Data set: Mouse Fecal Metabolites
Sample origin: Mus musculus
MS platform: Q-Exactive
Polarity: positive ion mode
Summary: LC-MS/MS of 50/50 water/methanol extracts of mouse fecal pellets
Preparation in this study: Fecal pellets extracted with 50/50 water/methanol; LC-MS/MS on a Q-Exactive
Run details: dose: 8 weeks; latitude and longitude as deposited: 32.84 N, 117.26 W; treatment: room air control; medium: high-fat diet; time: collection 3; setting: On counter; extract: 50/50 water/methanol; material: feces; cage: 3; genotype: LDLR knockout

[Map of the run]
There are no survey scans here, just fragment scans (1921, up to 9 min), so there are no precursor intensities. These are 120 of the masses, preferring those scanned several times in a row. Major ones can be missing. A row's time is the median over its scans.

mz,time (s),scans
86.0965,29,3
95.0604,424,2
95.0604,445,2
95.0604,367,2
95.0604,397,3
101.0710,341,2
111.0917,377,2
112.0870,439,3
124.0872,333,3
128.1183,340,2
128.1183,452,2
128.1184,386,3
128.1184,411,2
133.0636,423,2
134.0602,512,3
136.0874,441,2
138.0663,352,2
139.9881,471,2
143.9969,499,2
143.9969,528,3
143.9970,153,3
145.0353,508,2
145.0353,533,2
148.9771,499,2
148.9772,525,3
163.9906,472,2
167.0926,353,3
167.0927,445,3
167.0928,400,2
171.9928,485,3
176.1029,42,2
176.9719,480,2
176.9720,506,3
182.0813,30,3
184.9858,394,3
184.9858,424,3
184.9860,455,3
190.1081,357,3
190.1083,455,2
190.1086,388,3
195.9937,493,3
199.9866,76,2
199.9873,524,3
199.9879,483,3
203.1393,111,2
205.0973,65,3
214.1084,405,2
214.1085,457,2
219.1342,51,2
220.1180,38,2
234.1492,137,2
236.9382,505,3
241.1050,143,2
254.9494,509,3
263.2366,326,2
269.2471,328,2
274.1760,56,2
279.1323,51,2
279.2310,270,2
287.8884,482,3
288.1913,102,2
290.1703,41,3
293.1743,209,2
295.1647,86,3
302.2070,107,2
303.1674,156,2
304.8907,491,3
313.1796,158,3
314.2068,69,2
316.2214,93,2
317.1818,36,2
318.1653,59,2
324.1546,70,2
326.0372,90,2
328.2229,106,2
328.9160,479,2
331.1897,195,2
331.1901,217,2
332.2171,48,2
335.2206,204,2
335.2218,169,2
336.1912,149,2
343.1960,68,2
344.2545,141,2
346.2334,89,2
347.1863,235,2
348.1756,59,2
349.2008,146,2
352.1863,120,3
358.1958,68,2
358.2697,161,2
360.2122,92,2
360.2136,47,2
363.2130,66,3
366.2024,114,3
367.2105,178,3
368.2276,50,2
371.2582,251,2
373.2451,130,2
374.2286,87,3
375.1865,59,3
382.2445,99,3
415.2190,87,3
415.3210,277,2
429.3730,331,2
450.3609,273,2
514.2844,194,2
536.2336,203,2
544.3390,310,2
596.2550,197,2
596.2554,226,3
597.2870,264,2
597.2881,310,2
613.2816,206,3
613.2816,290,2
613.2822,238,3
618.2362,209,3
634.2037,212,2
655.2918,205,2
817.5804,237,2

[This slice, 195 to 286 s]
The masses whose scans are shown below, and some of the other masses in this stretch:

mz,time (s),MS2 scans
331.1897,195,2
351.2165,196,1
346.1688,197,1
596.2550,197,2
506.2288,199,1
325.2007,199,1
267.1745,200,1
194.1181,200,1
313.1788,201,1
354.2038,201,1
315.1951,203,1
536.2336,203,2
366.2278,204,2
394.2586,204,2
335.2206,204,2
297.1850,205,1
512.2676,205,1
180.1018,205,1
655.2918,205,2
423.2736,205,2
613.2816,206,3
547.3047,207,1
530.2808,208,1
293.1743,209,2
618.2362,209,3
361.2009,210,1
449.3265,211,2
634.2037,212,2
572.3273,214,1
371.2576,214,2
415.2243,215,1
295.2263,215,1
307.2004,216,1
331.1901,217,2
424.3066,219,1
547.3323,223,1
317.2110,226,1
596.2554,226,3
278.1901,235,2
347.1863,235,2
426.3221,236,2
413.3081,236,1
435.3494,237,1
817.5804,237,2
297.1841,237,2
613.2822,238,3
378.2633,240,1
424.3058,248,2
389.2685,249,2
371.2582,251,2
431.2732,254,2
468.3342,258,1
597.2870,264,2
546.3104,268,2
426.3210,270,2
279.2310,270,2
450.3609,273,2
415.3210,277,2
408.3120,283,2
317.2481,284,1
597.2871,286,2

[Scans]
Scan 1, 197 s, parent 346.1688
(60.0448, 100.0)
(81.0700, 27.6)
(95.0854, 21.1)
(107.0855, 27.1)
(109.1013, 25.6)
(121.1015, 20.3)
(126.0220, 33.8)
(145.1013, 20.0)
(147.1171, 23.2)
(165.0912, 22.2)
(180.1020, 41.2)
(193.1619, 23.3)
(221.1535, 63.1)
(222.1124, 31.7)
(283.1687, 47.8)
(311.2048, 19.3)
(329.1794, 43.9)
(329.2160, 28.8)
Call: Tentative composition C16H28NO5S+. This scan alone may not settle the call. Confidence 0.58.
Peak formulas, by exact mass: m/z 60.0448 C2H6NO+ | m/z 81.0700 C6H9+ | m/z 95.0854 C7H11+ | m/z 107.0855 C8H11+ | m/z 109.1013 C8H13+ | m/z 121.1015 C9H13+ | m/z 126.0220 C2H8NO3S+ | m/z 145.1013 C11H13+ | m/z 147.1171 C11H15+ | m/z 165.0912 C10H13O2+ | m/z 180.1020 C10H14NO2+ | m/z 221.1535 C14H21O2+ | m/z 222.1124 C12H16NO3+

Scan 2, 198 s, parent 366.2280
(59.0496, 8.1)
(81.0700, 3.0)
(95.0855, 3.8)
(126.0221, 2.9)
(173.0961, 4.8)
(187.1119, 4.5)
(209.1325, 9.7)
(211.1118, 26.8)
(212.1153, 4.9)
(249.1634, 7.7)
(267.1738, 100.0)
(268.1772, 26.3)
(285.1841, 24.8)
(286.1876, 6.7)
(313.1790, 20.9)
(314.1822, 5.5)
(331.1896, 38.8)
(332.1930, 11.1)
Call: C20H32NO5+; most likely C20H28O5 as [M+NH4]+. No structure assigned. Confidence 0.95. Class: Prenol lipids.
Peak formulas, by exact mass: m/z 59.0496 C3H7O+ | m/z 173.0961 C12H13O+ | m/z 187.1119 C13H15O+ | m/z 249.1634 C19H21+ | m/z 267.1738 C19H23O+ | m/z 285.1841 C19H25O2+ | m/z 313.1790 C20H25O3+ (2 H2O + NH3 lost) | m/z 331.1896 C20H27O4+ (H2O + NH3 lost)

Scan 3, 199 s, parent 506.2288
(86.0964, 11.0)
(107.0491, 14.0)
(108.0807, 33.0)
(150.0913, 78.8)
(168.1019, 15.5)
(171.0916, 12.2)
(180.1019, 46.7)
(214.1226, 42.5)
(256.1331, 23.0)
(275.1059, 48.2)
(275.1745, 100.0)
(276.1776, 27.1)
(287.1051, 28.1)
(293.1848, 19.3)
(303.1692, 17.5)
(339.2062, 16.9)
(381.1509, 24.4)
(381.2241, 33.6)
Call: Low-mass fragments fit 171.0916 C11H11N2+, 108.0807 C7H10N+, 86.0964 C5H12N+.

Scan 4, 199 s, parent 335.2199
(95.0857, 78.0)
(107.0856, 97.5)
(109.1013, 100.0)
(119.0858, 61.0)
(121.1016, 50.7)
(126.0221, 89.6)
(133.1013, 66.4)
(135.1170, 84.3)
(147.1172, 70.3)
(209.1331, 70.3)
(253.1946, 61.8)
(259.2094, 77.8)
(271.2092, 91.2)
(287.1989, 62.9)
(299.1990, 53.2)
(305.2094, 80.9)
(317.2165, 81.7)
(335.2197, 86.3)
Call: The ion is C20H31O4+. Confidence 0.90.
Peak formulas, by exact mass: m/z 95.0857 C7H11+ | m/z 107.0856 C8H11+ | m/z 109.1013 C8H13+ | m/z 119.0858 C9H11+ | m/z 121.1016 C9H13+ | m/z 133.1013 C10H13+ | m/z 135.1170 C10H15+ | m/z 147.1172 C11H15+ | m/z 253.1946 C19H25+ | m/z 287.1989 C19H27O2+ (CH4O2 lost) | m/z 299.1990 C20H27O2+ (2 H2O lost) | m/z 305.2094 C19H29O3+ (CH2O lost) | m/z 335.2197 C20H31O4+ (precursor)

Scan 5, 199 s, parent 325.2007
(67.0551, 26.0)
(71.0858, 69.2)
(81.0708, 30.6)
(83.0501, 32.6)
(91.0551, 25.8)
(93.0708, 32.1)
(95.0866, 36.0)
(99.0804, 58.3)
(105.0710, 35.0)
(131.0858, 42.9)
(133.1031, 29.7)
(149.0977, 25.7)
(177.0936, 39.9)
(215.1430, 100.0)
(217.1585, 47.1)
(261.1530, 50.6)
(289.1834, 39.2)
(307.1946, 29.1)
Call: C18H29O5+; most likely C18H28O5 as [M+H]+. No structure assigned. Confidence 0.81.
Peak formulas, by exact mass: m/z 67.0551 C5H7+ | m/z 71.0858 C5H11+ | m/z 81.0708 C6H9+ | m/z 83.0501 C5H7O+ | m/z 91.0551 C7H7+ | m/z 93.0708 C7H9+ | m/z 95.0866 C7H11+ | m/z 99.0804 C6H11O+ | m/z 131.0858 C10H11+ | m/z 215.1430 C15H19O+ | m/z 217.1585 C15H21O+

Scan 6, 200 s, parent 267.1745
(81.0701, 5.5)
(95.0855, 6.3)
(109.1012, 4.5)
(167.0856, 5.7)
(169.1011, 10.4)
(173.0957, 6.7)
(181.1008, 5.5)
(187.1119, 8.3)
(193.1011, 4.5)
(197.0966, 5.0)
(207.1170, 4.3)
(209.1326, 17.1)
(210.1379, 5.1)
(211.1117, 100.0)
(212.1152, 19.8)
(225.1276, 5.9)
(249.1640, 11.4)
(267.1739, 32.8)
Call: The ion is C19H23O+. Confidence 0.99.
Peak formulas, by exact mass: m/z 81.0701 C6H9+ | m/z 95.0855 C7H11+ | m/z 109.1012 C8H13+ | m/z 167.0856 C13H11+ | m/z 169.1011 C13H13+ (C6H10O lost) | m/z 173.0957 C12H13O+ (C7H10 lost) | m/z 181.1008 C14H13+ (C5H10O lost) | m/z 187.1119 C13H15O+ (C6H8 lost) | m/z 193.1011 C15H13+ (C4H10O lost) | m/z 197.0966 C14H13O+ (C5H10 lost) | m/z 207.1170 C16H15+ (C3H8O lost) | m/z 209.1326 C16H17+ (C3H6O lost) | m/z 211.1117 C15H15O+ (C4H8 lost) | m/z 225.1276 C16H17O+ (C3H6 lost) | m/z 249.1640 C19H21+ (H2O lost) | m/z 267.1739 C19H23O+ (precursor)

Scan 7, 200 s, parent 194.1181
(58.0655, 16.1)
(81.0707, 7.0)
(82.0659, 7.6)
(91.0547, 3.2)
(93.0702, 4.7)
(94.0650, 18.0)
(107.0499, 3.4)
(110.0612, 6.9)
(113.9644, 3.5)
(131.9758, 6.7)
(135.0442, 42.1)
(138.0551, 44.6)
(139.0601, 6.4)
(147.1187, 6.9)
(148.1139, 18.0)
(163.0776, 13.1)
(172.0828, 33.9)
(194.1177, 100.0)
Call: C11H16NO2+; most likely C11H15NO2 as [M+H]+. No structure assigned. Confidence 0.97.
Ranked candidates: Isobutamben, CC(C)COC(=O)c1ccc(N)cc1 as [M+H]+: 5% | 2-methylpropyl 1-methylpyridin-1-ium-4-carboxylate, CC(C)COC(=O)c1cc[n+](C)cc1 as [M]+: 4% | 2-methylpropyl 1-methylpyridin-1-ium-3-carboxylate, CC(C)COC(=O)c1ccc[n+](C)c1 as [M]+: 3% | other: 88%
Peak formulas, by exact mass: m/z 58.0655 C3H8N+ | m/z 81.0707 C6H9+ | m/z 82.0659 C5H8N+ | m/z 91.0547 C7H7+ | m/z 93.0702 C7H9+ | m/z 94.0650 C6H8N+ | m/z 107.0499 C7H7O+ (C4H9NO lost) | m/z 135.0442 C8H7O2+ (C3H9N lost) | m/z 138.0551 C7H8NO2+ (C4H8 lost) | m/z 194.1177 C11H16NO2+ (precursor)

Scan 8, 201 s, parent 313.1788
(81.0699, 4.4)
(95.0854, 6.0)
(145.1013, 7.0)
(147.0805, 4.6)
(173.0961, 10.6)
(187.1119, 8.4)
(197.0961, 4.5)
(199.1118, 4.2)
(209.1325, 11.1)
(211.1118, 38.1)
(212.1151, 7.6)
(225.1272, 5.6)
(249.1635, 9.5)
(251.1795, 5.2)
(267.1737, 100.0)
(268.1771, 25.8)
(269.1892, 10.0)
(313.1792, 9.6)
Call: Appears at about the same time as scan 2, and the two masses fit one molecule, C20H28O5, as [M+NH4]+ there and [M+H-2H2O]+ here. The ion is then C20H25O3+.
Peak formulas, by exact mass: m/z 81.0699 C6H9+ | m/z 95.0854 C7H11+ | m/z 145.1013 C11H13+ | m/z 147.0805 C10H11O+ | m/z 173.0961 C12H13O+ | m/z 187.1119 C13H15O+ | m/z 197.0961 C14H13O+ | m/z 199.1118 C14H15O+ | m/z 209.1325 C16H17+ | m/z 211.1118 C15H15O+ | m/z 225.1272 C16H17O+ (C4H8O2 lost) | m/z 249.1635 C19H21+ (CH2O2 + H2O lost) | m/z 251.1795 C19H23+ (CH2O3 lost) | m/z 267.1737 C19H23O+ (CH2O2 lost) | m/z 269.1892 C19H25O+ (CO2 lost) | m/z 313.1792 C20H25O3+ (precursor)

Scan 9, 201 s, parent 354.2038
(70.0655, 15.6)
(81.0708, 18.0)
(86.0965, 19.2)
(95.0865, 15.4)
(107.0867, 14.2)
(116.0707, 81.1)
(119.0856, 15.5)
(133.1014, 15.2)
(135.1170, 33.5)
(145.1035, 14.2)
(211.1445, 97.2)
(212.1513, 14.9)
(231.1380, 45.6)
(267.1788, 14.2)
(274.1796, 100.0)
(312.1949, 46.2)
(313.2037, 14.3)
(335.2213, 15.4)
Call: Tentative composition C17H28N3O5+. Confidence 0.76.
Peak formulas, by exact mass: m/z 70.0655 C4H8N+ | m/z 81.0708 C6H9+ | m/z 86.0965 C5H12N+ | m/z 95.0865 C7H11+ | m/z 116.0707 C5H10NO2+ | m/z 119.0856 C9H11+ | m/z 133.1014 C10H13+ | m/z 135.1170 C10H15+ | m/z 211.1445 C11H19N2O2+ | m/z 231.1380 C15H19O2+

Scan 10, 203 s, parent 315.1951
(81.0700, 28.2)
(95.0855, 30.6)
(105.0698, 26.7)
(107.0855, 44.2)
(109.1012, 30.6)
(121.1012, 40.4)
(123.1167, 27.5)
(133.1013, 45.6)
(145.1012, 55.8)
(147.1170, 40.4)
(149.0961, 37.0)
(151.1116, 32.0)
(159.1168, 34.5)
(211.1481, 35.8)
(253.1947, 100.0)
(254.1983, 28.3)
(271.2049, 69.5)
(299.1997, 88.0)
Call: The ion is C20H27O3+. Confidence 0.95.
Peak formulas, by exact mass: m/z 81.0700 C6H9+ | m/z 95.0855 C7H11+ | m/z 105.0698 C8H9+ | m/z 107.0855 C8H11+ | m/z 109.1012 C8H13+ | m/z 121.1012 C9H13+ | m/z 123.1167 C9H15+ | m/z 133.1013 C10H13+ | m/z 145.1012 C11H13+ | m/z 147.1170 C11H15+ | m/z 149.0961 C10H13O+ | m/z 151.1116 C10H15O+ | m/z 159.1168 C12H15+ | m/z 211.1481 C16H19+ | m/z 253.1947 C19H25+ (CH2O3 lost) | m/z 271.2049 C19H27O+ (CO2 lost)

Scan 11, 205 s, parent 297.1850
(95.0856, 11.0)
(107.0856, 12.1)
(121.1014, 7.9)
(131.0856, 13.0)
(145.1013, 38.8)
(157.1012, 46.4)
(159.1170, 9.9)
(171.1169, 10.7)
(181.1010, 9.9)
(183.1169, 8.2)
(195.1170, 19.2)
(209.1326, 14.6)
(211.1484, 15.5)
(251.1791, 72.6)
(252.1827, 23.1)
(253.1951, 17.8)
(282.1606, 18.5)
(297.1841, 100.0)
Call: The ion is C20H25O2+. Confidence 1.00. Class: Prenol lipids.
Peak formulas, by exact mass: m/z 95.0856 C7H11+ | m/z 107.0856 C8H11+ | m/z 121.1014 C9H13+ | m/z 131.0856 C10H11+ | m/z 145.1013 C11H13+ | m/z 157.1012 C12H13+ | m/z 159.1170 C12H15+ | m/z 171.1169 C13H15+ | m/z 181.1010 C14H13+ | m/z 183.1169 C14H15+ | m/z 195.1170 C15H15+ | m/z 209.1326 C16H17+ (C4H8O2 lost) | m/z 211.1484 C16H19+ (C4H6O2 lost) | m/z 251.1791 C19H23+ (CH2O2 lost) | m/z 253.1951 C19H25+ (CO2 lost) | m/z 282.1606 C19H22O2+• | m/z 297.1841 C20H25O2+ (precursor)

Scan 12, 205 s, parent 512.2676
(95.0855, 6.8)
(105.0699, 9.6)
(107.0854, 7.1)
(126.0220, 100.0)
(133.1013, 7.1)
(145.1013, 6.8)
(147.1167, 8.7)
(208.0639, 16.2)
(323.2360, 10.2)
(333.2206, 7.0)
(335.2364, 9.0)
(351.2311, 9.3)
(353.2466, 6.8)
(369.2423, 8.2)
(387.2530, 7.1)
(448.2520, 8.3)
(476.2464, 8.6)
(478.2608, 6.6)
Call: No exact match. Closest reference: taurohyocholic acid, CC(CCC(=O)NCCS(=O)(=O)O)C1CCC2C3C(O)C(O)C4CC(O)CCC4(C)C3CCC12C ([M+H-H2O]+ 498.2884), shifted by +13.9793 (+O -H2). Ion formula C26H42NO7S+. Treat the relationship as a lead only.
Peak formulas, by exact mass: m/z 95.0855 C7H11+ | m/z 105.0699 C8H9+ | m/z 107.0854 C8H11+ | m/z 126.0220 C2H8NO3S+ | m/z 133.1013 C10H13+ | m/z 145.1013 C11H13+ | m/z 147.1167 C11H15+ | m/z 208.0639 C7H14NO4S+ | m/z 333.2206 C24H29O+ | m/z 351.2311 C24H31O2+

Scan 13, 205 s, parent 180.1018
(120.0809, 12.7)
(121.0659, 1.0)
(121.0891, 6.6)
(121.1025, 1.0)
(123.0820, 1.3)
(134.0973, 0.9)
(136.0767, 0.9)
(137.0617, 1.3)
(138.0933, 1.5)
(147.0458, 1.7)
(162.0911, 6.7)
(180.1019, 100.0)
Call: C10H14NO2+; most likely C10H13NO2 as [M+H]+. No structure assigned. Confidence 0.79. Class: Pyridines and derivatives.
Peak formulas, by exact mass: m/z 120.0809 C8H10N+ (C2H4O2 lost) | m/z 121.0891 C8H11N+• | m/z 134.0973 C9H12N+ (CH2O2 lost) | m/z 136.0767 C8H10NO+ (C2H4O lost) | m/z 162.0911 C10H12NO+ (H2O lost) | m/z 180.1019 C10H14NO2+ (precursor)

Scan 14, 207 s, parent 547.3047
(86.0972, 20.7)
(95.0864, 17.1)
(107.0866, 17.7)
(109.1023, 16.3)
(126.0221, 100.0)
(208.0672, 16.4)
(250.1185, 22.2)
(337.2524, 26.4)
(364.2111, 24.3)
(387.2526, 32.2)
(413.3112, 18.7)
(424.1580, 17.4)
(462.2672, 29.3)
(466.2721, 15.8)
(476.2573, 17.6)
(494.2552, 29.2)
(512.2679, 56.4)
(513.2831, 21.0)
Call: Tentative composition C26H47N2O8S+. Confidence 0.55. Class: Steroids and steroid derivatives.
Peak formulas, by exact mass: m/z 86.0972 C5H12N+ | m/z 95.0864 C7H11+ | m/z 107.0866 C8H11+ | m/z 126.0221 C2H8NO3S+ | m/z 208.0672 C10H12N2OS+• | m/z 364.2111 C20H30NO5+ | m/z 387.2526 C24H35O4+ | m/z 413.3112 C24H45O3S+ | m/z 476.2573 C22H40N2O7S+• | m/z 494.2552 C26H40NO6S+ (2 H2O + NH3 lost) | m/z 512.2679 C26H42NO7S+ (H2O + NH3 lost)

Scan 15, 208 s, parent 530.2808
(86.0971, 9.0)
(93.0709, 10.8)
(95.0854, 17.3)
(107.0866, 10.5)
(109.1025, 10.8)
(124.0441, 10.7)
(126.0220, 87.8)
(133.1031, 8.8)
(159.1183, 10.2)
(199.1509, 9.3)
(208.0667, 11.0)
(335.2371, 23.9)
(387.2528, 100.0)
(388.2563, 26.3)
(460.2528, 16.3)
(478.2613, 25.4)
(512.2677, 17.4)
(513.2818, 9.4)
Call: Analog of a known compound (CC(CCC(=O)NCCS(=O)(=O)O)C1CCC2C3C=CC4CC(=O)CCC4(C)C3CC(O)C12C); mass difference +34.0055, +H2O2. So [M+H]+ of C26H43NO8S. The link is tentative.
Peak formulas, by exact mass: m/z 86.0971 C5H12N+ | m/z 93.0709 C7H9+ | m/z 95.0854 C7H11+ | m/z 107.0866 C8H11+ | m/z 126.0220 C2H8NO3S+ | m/z 199.1509 C12H23S+ | m/z 335.2371 C24H31O+ | m/z 387.2528 C24H35O4+ | m/z 512.2677 C26H42NO7S+ (H2O lost)

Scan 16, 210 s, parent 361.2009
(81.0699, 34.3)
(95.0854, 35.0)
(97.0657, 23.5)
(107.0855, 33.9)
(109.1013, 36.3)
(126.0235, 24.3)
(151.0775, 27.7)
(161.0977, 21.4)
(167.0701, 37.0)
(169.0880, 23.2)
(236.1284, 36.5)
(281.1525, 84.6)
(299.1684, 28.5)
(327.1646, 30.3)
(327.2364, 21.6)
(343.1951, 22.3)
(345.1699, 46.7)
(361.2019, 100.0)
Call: The ion is C21H29O5+.

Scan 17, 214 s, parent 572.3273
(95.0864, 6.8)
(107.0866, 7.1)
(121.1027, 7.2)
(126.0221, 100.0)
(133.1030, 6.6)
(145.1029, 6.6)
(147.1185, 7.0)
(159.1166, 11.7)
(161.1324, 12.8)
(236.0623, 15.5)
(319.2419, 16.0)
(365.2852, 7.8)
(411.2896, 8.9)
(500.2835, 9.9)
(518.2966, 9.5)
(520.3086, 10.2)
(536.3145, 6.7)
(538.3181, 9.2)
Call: C29H50NO8S+; most likely C29H49NO8S as [M+H]+. No structure assigned. Confidence 0.74. Class: Steroids and steroid derivatives.
Peak formulas, by exact mass: m/z 95.0864 C7H11+ | m/z 107.0866 C8H11+ | m/z 126.0221 C2H8NO3S+ | m/z 159.1166 C12H15+ | m/z 161.1324 C12H17+ | m/z 411.2896 C27H39O3+ | m/z 500.2835 C29H42NO4S+ | m/z 518.2966 C29H44NO5S+ (3 H2O lost)

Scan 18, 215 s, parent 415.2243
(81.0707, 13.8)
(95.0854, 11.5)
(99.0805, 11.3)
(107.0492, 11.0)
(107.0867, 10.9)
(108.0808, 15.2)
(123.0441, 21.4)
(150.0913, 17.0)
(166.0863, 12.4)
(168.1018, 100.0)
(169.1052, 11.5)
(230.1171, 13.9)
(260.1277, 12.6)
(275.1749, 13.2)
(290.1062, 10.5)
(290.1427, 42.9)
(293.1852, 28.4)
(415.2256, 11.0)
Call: Tentative composition C23H31N2O5+. Confidence 0.50.
Peak formulas, by exact mass: m/z 81.0707 C6H9+ | m/z 95.0854 C7H11+ | m/z 99.0805 C6H11O+ | m/z 107.0492 C7H7O+ | m/z 108.0808 C7H10N+ | m/z 123.0441 C7H7O2+ | m/z 150.0913 C9H12NO+ | m/z 166.0863 C9H12NO2+ | m/z 168.1018 C9H14NO2+ | m/z 230.1171 C14H16NO2+ | m/z 260.1277 C15H18NO3+ | m/z 275.1749 C16H23N2O2+ | m/z 293.1852 C16H25N2O3+ | m/z 415.2256 C23H31N2O5+ (precursor)

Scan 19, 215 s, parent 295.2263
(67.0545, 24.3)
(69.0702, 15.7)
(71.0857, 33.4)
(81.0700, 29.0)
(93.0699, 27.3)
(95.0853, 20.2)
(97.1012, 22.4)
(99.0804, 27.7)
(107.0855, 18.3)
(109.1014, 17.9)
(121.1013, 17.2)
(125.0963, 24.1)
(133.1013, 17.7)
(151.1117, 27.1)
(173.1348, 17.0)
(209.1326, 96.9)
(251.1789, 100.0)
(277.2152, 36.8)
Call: The ion is C18H31O3+. Confidence 1.00.
Peak formulas, by exact mass: m/z 67.0545 C5H7+ | m/z 69.0702 C5H9+ | m/z 71.0857 C5H11+ | m/z 81.0700 C6H9+ | m/z 93.0699 C7H9+ | m/z 95.0853 C7H11+ | m/z 97.1012 C7H13+ | m/z 99.0804 C6H11O+ | m/z 107.0855 C8H11+ | m/z 109.1014 C8H13+ | m/z 121.1013 C9H13+ | m/z 125.0963 C8H13O+ | m/z 133.1013 C10H13+ | m/z 151.1117 C10H15O+ | m/z 277.2152 C18H29O2+ (H2O lost)

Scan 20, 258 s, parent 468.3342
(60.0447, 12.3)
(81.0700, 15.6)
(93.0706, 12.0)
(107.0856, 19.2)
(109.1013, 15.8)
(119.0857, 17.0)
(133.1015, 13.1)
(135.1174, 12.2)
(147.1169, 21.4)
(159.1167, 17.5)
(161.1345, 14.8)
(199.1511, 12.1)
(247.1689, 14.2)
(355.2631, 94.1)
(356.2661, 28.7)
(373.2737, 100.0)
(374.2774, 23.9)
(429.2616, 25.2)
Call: Tentative composition C26H46NO6+. This scan alone may not settle the call. Confidence 0.76.
Peak formulas, by exact mass: m/z 81.0700 C6H9+ | m/z 93.0706 C7H9+ | m/z 107.0856 C8H11+ | m/z 109.1013 C8H13+ | m/z 119.0857 C9H11+ | m/z 133.1015 C10H13+ | m/z 135.1174 C10H15+ | m/z 147.1169 C11H15+ | m/z 159.1167 C12H15+ | m/z 247.1689 C16H23O2+ | m/z 355.2631 C24H35O2+ | m/z 373.2737 C24H37O3+

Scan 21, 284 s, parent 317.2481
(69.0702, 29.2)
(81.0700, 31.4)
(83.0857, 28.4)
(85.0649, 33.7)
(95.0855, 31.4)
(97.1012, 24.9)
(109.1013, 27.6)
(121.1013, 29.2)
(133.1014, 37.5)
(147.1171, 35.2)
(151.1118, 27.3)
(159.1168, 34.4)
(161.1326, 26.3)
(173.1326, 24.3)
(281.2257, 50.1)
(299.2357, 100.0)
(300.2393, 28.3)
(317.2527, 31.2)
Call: C21H32O2, [M+H]+: pregnenolone or an isomer (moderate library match). CC(=O)C1CCC2C3CC=C4CC(O)CCC4(C)C3CCC12C. Class: Lipids and lipid-like molecules / Steroids and steroid derivatives.
Peak formulas, by exact mass: m/z 69.0702 C5H9+ | m/z 81.0700 C6H9+ | m/z 83.0857 C6H11+ | m/z 85.0649 C5H9O+ | m/z 95.0855 C7H11+ | m/z 109.1013 C8H13+ | m/z 121.1013 C9H13+ | m/z 133.1014 C10H13+ | m/z 147.1171 C11H15+ | m/z 159.1168 C12H15+ | m/z 161.1326 C12H17+ | m/z 173.1326 C13H17+ | m/z 281.2257 C21H29+ (2 H2O lost) | m/z 299.2357 C21H31O+ (H2O lost)

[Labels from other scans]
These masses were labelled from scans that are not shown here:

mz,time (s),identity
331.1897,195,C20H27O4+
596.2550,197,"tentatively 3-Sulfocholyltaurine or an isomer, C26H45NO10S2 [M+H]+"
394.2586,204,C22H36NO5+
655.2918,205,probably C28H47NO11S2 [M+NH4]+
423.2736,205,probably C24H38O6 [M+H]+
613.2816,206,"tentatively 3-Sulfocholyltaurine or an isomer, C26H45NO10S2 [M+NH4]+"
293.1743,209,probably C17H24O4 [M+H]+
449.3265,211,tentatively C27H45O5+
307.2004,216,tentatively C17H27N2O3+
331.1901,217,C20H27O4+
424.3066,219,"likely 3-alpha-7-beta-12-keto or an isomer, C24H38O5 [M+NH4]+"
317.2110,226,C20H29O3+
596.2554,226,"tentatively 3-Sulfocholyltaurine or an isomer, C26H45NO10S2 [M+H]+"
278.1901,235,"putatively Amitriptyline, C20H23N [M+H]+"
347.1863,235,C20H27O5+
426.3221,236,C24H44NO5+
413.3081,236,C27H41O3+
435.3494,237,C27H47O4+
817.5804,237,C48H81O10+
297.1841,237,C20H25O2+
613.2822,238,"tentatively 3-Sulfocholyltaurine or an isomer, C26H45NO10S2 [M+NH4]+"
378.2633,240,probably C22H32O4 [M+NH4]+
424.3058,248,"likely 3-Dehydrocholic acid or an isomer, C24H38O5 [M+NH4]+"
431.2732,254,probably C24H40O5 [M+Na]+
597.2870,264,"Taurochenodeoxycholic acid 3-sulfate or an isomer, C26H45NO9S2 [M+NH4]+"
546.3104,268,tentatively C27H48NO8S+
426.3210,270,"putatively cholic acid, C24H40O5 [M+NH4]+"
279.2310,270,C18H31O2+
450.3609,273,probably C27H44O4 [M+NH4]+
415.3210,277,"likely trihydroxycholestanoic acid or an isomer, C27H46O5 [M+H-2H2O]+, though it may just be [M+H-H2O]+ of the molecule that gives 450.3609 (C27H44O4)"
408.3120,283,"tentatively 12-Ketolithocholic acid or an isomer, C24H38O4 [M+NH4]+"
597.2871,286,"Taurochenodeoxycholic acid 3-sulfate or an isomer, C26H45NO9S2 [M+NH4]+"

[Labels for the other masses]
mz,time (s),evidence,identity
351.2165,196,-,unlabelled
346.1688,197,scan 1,tentatively C16H28NO5S+
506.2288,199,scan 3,unlabelled
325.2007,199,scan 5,probably C18H28O5 [M+H]+
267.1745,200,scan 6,C19H23O+
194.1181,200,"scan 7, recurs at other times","probably C11H15NO2 [M+H]+ (perhaps background, or a peak's tail)"
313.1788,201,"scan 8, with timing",probably [M+H-2H2O]+ of the molecule that gives 366.2278 (C20H28O5)
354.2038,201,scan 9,tentatively C17H28N3O5+
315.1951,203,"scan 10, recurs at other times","C20H27O3+ (perhaps background, or a peak's tail)"
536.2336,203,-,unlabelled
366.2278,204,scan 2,probably C20H28O5 [M+NH4]+
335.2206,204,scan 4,C20H31O4+
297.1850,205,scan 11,C20H25O2+
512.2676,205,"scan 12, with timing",probably [M+H-H2O]+ of the molecule that gives 530.2808 (C26H43NO8S)
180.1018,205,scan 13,probably C10H13NO2 [M+H]+
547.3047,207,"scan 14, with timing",probably [M+NH4]+ of the molecule that gives 530.2808 (C26H43NO8S)
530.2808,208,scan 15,probably C26H43NO8S [M+H]+
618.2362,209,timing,probably [M+Na]+ of the molecule that gives 613.2816 (tentatively 3-Sulfocholyltaurine or an isomer)
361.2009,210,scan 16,probably C21H29O5+
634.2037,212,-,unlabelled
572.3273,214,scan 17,probably C29H49NO8S [M+H]+
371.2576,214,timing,probably [M+H-2H2O]+ of the molecule that gives 424.3066 (likely 3-alpha-7-beta-12-keto or an isomer)
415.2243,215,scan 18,tentatively C23H31N2O5+
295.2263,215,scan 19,C18H31O3+
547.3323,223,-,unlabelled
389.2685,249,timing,probably [M+H-H2O]+ of the molecule that gives 424.3058 (likely 3-Dehydrocholic acid or an isomer)
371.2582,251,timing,probably [M+H-2H2O]+ of the molecule that gives 424.3058 (likely 3-Dehydrocholic acid or an isomer)
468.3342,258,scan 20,tentatively C26H46NO6+
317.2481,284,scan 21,"tentatively pregnenolone or an isomer, C21H32O2 [M+H]+"

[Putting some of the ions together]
- At 204 s, 2 masses probably come from one molecule, C20H28O5: 366.2278 [M+NH4]+ and 313.1788 [M+H-2H2O]+.
- At 206 s, 2 masses probably come from one molecule, tentatively 3-Sulfocholyltaurine or an isomer (C26H45NO10S2): 613.2816 [M+NH4]+ and 618.2362 [M+Na]+.
- At 208 s, 3 masses probably come from one molecule, C26H43NO8S: 530.2808 [M+H]+, 547.3047 [M+NH4]+ and 512.2676 [M+H-H2O]+.
- At 219 s, 2 masses probably come from one molecule, likely 3-alpha-7-beta-12-keto or an isomer (C24H38O5): 424.3066 [M+NH4]+ and 371.2576 [M+H-2H2O]+.
- At 248 s, 3 masses probably come from one molecule, likely 3-Dehydrocholic acid or an isomer (C24H38O5): 424.3058 [M+NH4]+, 389.2685 [M+H-H2O]+ and 371.2582 [M+H-2H2O]+.